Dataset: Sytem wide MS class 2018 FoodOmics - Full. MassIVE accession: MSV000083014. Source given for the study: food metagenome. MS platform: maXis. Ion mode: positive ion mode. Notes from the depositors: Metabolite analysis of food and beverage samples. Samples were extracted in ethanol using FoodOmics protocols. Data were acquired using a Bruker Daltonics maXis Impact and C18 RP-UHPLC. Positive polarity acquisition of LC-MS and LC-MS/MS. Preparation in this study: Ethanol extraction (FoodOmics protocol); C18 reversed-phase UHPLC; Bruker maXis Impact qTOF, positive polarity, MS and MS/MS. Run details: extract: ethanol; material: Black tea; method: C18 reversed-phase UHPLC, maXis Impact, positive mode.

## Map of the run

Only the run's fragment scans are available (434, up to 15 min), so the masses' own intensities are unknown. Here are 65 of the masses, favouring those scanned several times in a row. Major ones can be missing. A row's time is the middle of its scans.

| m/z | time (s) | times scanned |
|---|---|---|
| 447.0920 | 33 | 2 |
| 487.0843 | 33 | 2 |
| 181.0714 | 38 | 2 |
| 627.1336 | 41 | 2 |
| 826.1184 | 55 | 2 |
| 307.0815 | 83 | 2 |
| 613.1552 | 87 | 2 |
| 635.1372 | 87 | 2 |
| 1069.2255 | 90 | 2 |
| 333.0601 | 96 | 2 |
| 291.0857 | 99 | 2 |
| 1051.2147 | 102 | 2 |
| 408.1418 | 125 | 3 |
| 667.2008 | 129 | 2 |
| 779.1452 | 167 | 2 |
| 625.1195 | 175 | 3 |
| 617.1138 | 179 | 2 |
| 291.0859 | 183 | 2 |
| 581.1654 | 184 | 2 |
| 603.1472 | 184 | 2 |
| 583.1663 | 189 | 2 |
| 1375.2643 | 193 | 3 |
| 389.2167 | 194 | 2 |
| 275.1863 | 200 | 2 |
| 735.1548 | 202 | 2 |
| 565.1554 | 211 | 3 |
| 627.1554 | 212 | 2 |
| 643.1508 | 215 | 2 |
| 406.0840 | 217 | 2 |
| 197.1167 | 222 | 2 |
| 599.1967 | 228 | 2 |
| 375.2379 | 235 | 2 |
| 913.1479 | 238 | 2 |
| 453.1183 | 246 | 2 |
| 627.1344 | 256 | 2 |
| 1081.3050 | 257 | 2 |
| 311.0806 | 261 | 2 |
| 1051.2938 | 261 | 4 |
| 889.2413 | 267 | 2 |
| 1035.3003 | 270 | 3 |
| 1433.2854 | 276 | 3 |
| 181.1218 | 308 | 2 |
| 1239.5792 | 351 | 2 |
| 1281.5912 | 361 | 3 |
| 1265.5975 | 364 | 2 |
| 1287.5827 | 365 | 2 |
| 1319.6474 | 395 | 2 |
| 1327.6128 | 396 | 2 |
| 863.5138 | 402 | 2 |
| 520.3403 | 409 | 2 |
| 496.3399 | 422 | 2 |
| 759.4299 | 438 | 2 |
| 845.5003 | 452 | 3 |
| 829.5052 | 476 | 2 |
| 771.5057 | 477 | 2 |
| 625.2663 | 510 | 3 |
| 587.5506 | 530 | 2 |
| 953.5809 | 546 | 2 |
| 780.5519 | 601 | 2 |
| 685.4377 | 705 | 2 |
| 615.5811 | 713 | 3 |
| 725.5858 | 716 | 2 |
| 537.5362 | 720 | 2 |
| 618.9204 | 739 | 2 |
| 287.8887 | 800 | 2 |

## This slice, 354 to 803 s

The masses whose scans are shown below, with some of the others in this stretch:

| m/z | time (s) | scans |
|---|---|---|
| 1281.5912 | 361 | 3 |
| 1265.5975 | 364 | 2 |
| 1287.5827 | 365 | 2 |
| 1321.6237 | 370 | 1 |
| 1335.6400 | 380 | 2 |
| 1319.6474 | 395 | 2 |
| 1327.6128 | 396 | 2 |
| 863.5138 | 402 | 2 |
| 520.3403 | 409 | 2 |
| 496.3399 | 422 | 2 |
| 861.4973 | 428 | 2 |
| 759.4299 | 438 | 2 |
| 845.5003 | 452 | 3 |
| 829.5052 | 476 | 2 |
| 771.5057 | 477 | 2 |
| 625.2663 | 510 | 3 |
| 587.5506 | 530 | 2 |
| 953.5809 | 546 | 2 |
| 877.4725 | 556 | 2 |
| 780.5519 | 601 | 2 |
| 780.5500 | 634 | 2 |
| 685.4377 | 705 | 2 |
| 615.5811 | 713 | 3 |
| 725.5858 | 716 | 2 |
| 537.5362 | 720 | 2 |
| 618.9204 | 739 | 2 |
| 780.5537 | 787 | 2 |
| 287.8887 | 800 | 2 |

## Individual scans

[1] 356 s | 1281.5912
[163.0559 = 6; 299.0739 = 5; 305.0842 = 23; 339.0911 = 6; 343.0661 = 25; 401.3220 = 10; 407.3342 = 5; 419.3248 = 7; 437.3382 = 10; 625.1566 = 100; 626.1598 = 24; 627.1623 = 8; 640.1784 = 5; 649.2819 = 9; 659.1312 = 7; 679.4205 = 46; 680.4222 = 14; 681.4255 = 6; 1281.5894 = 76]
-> Tentative composition C61H94NaO27+. Some main peaks are unassigned, so the spectrum may be mixed.

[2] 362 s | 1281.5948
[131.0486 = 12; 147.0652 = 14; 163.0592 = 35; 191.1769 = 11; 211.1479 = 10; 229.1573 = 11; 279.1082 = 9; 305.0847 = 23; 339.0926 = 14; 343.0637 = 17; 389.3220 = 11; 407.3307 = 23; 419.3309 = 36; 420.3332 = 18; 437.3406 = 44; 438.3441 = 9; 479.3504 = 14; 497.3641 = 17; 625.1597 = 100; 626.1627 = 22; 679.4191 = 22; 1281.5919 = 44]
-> C61H94NaO27+; most likely C61H94O27 as [M+Na]+. No structure assigned. This scan alone may not settle the call.
Possible structures for C61H94O27 [M+Na]+ (probability): CC=C(C)C(=O)OC1C(OC(C)=O)C2(CO)C(OC(C)=O)CC3(C)C(=CCC4C5(C)CCC(OC6OC(C(=O)O)C(O)C(OC7OCC(O)C(O)C7OC7OCC(O)C(O)C7O)C6OC6OC(CO)C(O)C(O)C6O)C(C)(C)C5CCC43C)C2CC1(C)C 20%; other 80%
Peaks: 131.0486: C9H7O+; 147.0652: C6H11O4+; 163.0592: C6H11O5+; 211.1479: C16H19+; 279.1082: C11H19O8+; 339.0926: C12H19O11+; 407.3307: C29H43O+; 419.3309: C30H43O+; 1281.5919: precursor

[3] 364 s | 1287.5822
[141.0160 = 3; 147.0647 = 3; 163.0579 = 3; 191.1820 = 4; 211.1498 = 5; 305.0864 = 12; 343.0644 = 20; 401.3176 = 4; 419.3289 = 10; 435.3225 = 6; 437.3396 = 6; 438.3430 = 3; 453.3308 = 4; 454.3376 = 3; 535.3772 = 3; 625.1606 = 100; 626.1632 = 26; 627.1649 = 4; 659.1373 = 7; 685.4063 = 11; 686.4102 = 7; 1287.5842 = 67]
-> Tentative composition C63H92NaO26+. This ion alone may not settle the call. Some main peaks are unassigned, so the spectrum may be mixed.

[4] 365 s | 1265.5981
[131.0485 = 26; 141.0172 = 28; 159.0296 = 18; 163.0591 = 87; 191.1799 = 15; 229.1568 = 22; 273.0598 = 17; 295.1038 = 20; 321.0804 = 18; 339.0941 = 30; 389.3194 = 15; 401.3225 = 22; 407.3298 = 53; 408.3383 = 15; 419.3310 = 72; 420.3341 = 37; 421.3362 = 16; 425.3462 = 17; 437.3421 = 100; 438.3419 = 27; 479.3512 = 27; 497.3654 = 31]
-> Tentatively CC(=O)OC1C(OC(=O)C=Cc2ccccc2)C(C)(C)CC2C3=CCC4C5(C)CCC(OC6OC(C(=O)O)C(O)C(OC7OCC(O)C(O)C7OC7OCC(O)C(O)C7O)C6OC6OC(CO)C(O)C(O)C6O)C(C)(C)C5CCC4(C)C3(C)CC(O)C21CO or a related isomer (C63H92O26, [M+H]+). Likely class: Prenol lipids.
Peaks: 131.0485: C9H7O+; 141.0172: C6H5O4+; 159.0296: C6H7O5+; 163.0591: C6H11O5+; 191.1799: C14H23+; 229.1568: C16H21O+; 273.0598: C11H13O8+; 295.1038: C11H19O9+; 321.0804: C12H17O10+; 389.3194: C29H41+; 401.3225: C23H45O5+; 407.3298: C29H43O+; 419.3310: C30H43O+; 479.3512: C32H47O3+; 497.3654: C25H53O9+

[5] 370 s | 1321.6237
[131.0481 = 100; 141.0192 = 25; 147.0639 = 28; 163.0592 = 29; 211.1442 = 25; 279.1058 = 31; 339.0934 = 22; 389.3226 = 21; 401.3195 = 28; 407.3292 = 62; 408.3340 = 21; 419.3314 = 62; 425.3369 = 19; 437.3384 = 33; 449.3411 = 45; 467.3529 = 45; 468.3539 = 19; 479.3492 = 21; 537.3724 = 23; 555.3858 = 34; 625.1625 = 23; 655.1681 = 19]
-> Tentatively Assamsaponin J, CC(=O)OC1C(OC(=O)C=Cc2ccccc2)C2(CO)C(OC(C)=O)CC3(C)C(=CCC4C5(C)CCC(OC6OC(C(=O)O)C(O)C(OC7OCC(O)C(O)C7OC7OC(C)C(O)C(O)C7O)C6OC6OC(CO)C(O)C(O)C6O)C(C)(C)C5CCC43C)C2CC1(C)C or a related isomer (C66H96O27, [M+H]+). Likely class: Prenol lipids.
Possible structures for C66H96O27 [M+H]+ (probability): Assamsaponin J, CC(=O)OC1C(OC(=O)C=Cc2ccccc2)C2(CO)C(OC(C)=O)CC3(C)C(=CCC4C5(C)CCC(OC6OC(C(=O)O)C(O)C(OC7OCC(O)C(O)C7OC7OC(C)C(O)C(O)C7O)C6OC6OC(CO)C(O)C(O)C6O)C(C)(C)C5CCC43C)C2CC1(C)C 35%; other 65%
Peaks: 131.0481: C9H7O+; 147.0639: C6H11O4+; 163.0592: C6H11O5+; 279.1058: C11H19O8+; 339.0934: C12H19O11+; 389.3226: C22H45O5+; 401.3195: C30H41+; 407.3292: C29H43O+; 425.3369: C29H45O2+; 437.3384: C30H45O2+; 449.3411: C31H45O2+; 479.3492: C32H47O3+

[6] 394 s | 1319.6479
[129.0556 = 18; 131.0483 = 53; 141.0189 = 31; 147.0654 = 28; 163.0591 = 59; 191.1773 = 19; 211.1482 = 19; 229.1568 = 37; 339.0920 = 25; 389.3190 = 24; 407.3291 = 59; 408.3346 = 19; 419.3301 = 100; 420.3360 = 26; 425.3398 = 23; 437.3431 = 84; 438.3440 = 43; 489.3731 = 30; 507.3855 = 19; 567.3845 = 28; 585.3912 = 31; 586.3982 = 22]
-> Tentative composition C67H99O26+. Likely class: Prenol lipids.
Peaks: 131.0483: C9H7O+; 141.0189: C6H5O4+; 147.0654: C6H11O4+; 163.0591: C6H11O5+; 191.1773: C14H23+; 211.1482: C16H19+; 229.1568: C16H21O+; 339.0920: C12H19O11+; 389.3190: C29H41+; 407.3291: C29H43O+; 419.3301: C30H43O+; 425.3398: C29H45O2+

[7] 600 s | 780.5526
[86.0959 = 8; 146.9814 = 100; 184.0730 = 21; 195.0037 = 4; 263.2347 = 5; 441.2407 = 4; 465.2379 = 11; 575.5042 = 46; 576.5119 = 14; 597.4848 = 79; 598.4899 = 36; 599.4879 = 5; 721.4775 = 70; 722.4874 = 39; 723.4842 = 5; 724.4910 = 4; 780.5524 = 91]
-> A weak lead: PC 34:2, C42H80NO8P, [M+Na]+.
Peaks: 86.0959: C5H12N+; 146.9814: C2H5NaO4P+; 465.2379: C23H39NaO6P+; 721.4775: C39H71NaO8P+; 780.5524: precursor

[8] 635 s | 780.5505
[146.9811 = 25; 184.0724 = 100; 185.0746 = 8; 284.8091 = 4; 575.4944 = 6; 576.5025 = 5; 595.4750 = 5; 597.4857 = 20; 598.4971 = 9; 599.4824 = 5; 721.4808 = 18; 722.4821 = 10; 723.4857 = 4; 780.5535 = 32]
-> Tentative composition C42H80NNaO8P+. Likely class: Glycerophospholipids.
Peaks: 146.9811: C2H5NaO4P+; 721.4808: C39H71NaO8P+; 780.5535: precursor

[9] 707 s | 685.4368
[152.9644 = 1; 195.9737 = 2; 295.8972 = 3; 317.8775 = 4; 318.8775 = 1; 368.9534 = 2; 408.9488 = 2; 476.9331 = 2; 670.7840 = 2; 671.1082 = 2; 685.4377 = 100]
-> Ion formula C42H63NaO4P+; adduct and structure open. This ion alone may not settle the call.

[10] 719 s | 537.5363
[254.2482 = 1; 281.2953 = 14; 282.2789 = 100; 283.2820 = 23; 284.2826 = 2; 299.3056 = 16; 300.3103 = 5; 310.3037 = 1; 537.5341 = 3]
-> Tentatively N-[2-(hexadecanoylamino)ethyl]hexadecanamide, CCCCCCCCCCCCCCCC(=O)NCCNC(=O)CCCCCCCCCCCCCCC or a related isomer (C34H68N2O2, [M+H]+). Likely class: Fatty Acyls.
Peaks: 281.2953: C18H37N2+; 282.2789: C18H36NO+; 299.3056: C18H39N2O+; 537.5341: precursor

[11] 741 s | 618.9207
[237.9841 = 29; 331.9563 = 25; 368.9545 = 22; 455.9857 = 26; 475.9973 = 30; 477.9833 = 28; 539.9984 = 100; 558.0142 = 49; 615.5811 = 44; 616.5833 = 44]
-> Reads as inorganic or metal-containing ion. This scan alone may not settle the call.

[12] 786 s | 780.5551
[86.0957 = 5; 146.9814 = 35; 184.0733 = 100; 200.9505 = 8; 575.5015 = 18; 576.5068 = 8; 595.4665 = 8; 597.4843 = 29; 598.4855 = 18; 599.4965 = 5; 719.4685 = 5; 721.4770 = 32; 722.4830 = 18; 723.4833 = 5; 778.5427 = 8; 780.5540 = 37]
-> Tentative composition C42H80NNaO8P+.
Peaks: 86.0957: C5H12N+; 146.9814: C2H5NaO4P+; 721.4770: C39H71NaO8P+; 780.5540: precursor

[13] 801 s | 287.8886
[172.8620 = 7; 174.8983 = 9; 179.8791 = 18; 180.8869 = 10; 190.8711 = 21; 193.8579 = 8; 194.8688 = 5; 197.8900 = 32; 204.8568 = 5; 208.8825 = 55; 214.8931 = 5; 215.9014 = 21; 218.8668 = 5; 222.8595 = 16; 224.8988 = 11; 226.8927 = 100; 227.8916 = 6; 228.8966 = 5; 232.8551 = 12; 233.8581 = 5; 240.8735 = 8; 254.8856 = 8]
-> Reads as inorganic or metal-containing ion.

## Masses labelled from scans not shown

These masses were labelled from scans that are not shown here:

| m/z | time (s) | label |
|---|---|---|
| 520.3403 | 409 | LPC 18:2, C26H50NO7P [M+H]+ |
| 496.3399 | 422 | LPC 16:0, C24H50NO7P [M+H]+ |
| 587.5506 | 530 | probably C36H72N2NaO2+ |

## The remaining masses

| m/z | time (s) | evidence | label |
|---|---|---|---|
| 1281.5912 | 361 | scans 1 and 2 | probably C61H94O27 [M+Na]+ |
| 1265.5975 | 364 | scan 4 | tentatively CC(=O)OC1C(OC(=O)C=Cc2ccccc2)C(C)(C)CC2C3=CCC4C5(C)CCC(OC6OC(C(=O)O)C(O)C(OC7OCC(O)C(O)C7OC7OCC(O)C(O)C7O)C6OC6OC(CO)C(O)C(O)C6O)C(C)(C)C5CCC4(C)C3(C)CC(O)C21CO or an isomer, C63H92O26 [M+H]+ |
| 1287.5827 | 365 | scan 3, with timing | probably [M+Na]+ of the molecule that gives 1265.5975 (C63H92O26) |
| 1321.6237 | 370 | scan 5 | tentatively Assamsaponin J or an isomer, C66H96O27 [M+H]+ |
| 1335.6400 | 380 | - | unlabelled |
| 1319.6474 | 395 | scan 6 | tentatively C67H99O26+ |
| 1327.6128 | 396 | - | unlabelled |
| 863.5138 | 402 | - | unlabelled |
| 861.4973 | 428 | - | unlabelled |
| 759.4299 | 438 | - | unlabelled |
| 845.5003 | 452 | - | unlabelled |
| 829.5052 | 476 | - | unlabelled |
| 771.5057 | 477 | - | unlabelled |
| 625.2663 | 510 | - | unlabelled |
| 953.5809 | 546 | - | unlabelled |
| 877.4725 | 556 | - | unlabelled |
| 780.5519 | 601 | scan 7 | tentatively PC 34:2, C42H80NO8P [M+Na]+ |
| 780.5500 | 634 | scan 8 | tentatively C42H80NNaO8P+ |
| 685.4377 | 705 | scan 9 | probably C42H63NaO4P+ |
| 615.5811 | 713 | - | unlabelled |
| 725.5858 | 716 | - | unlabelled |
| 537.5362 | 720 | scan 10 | tentatively N-[2-(hexadecanoylamino)ethyl]hexadecanamide or an isomer, C34H68N2O2 [M+H]+, usually a lab contaminant |
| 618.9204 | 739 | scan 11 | probably an inorganic or metal-containing ion |
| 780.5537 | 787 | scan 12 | tentatively C42H80NNaO8P+ |
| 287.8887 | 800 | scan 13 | probably an inorganic or metal-containing ion |

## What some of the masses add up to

- At 364 s, 2 masses probably come from one molecule, tentatively CC(=O)OC1C(OC(=O)C=Cc2ccccc2)C(C)(C)CC2C3=CCC4C5(C)CCC(OC6OC(C(=O)O)C(O)C(OC7OCC(O)C(O)C7OC7OCC(O)C(O)C7O)C6OC6OC(CO)C(O)C(O)C6O)C(C)(C)C5CCC4(C)C3(C)CC(O)C21CO or an isomer (C63H92O26): 1265.5975 [M+H]+ and 1287.5827 [M+Na]+.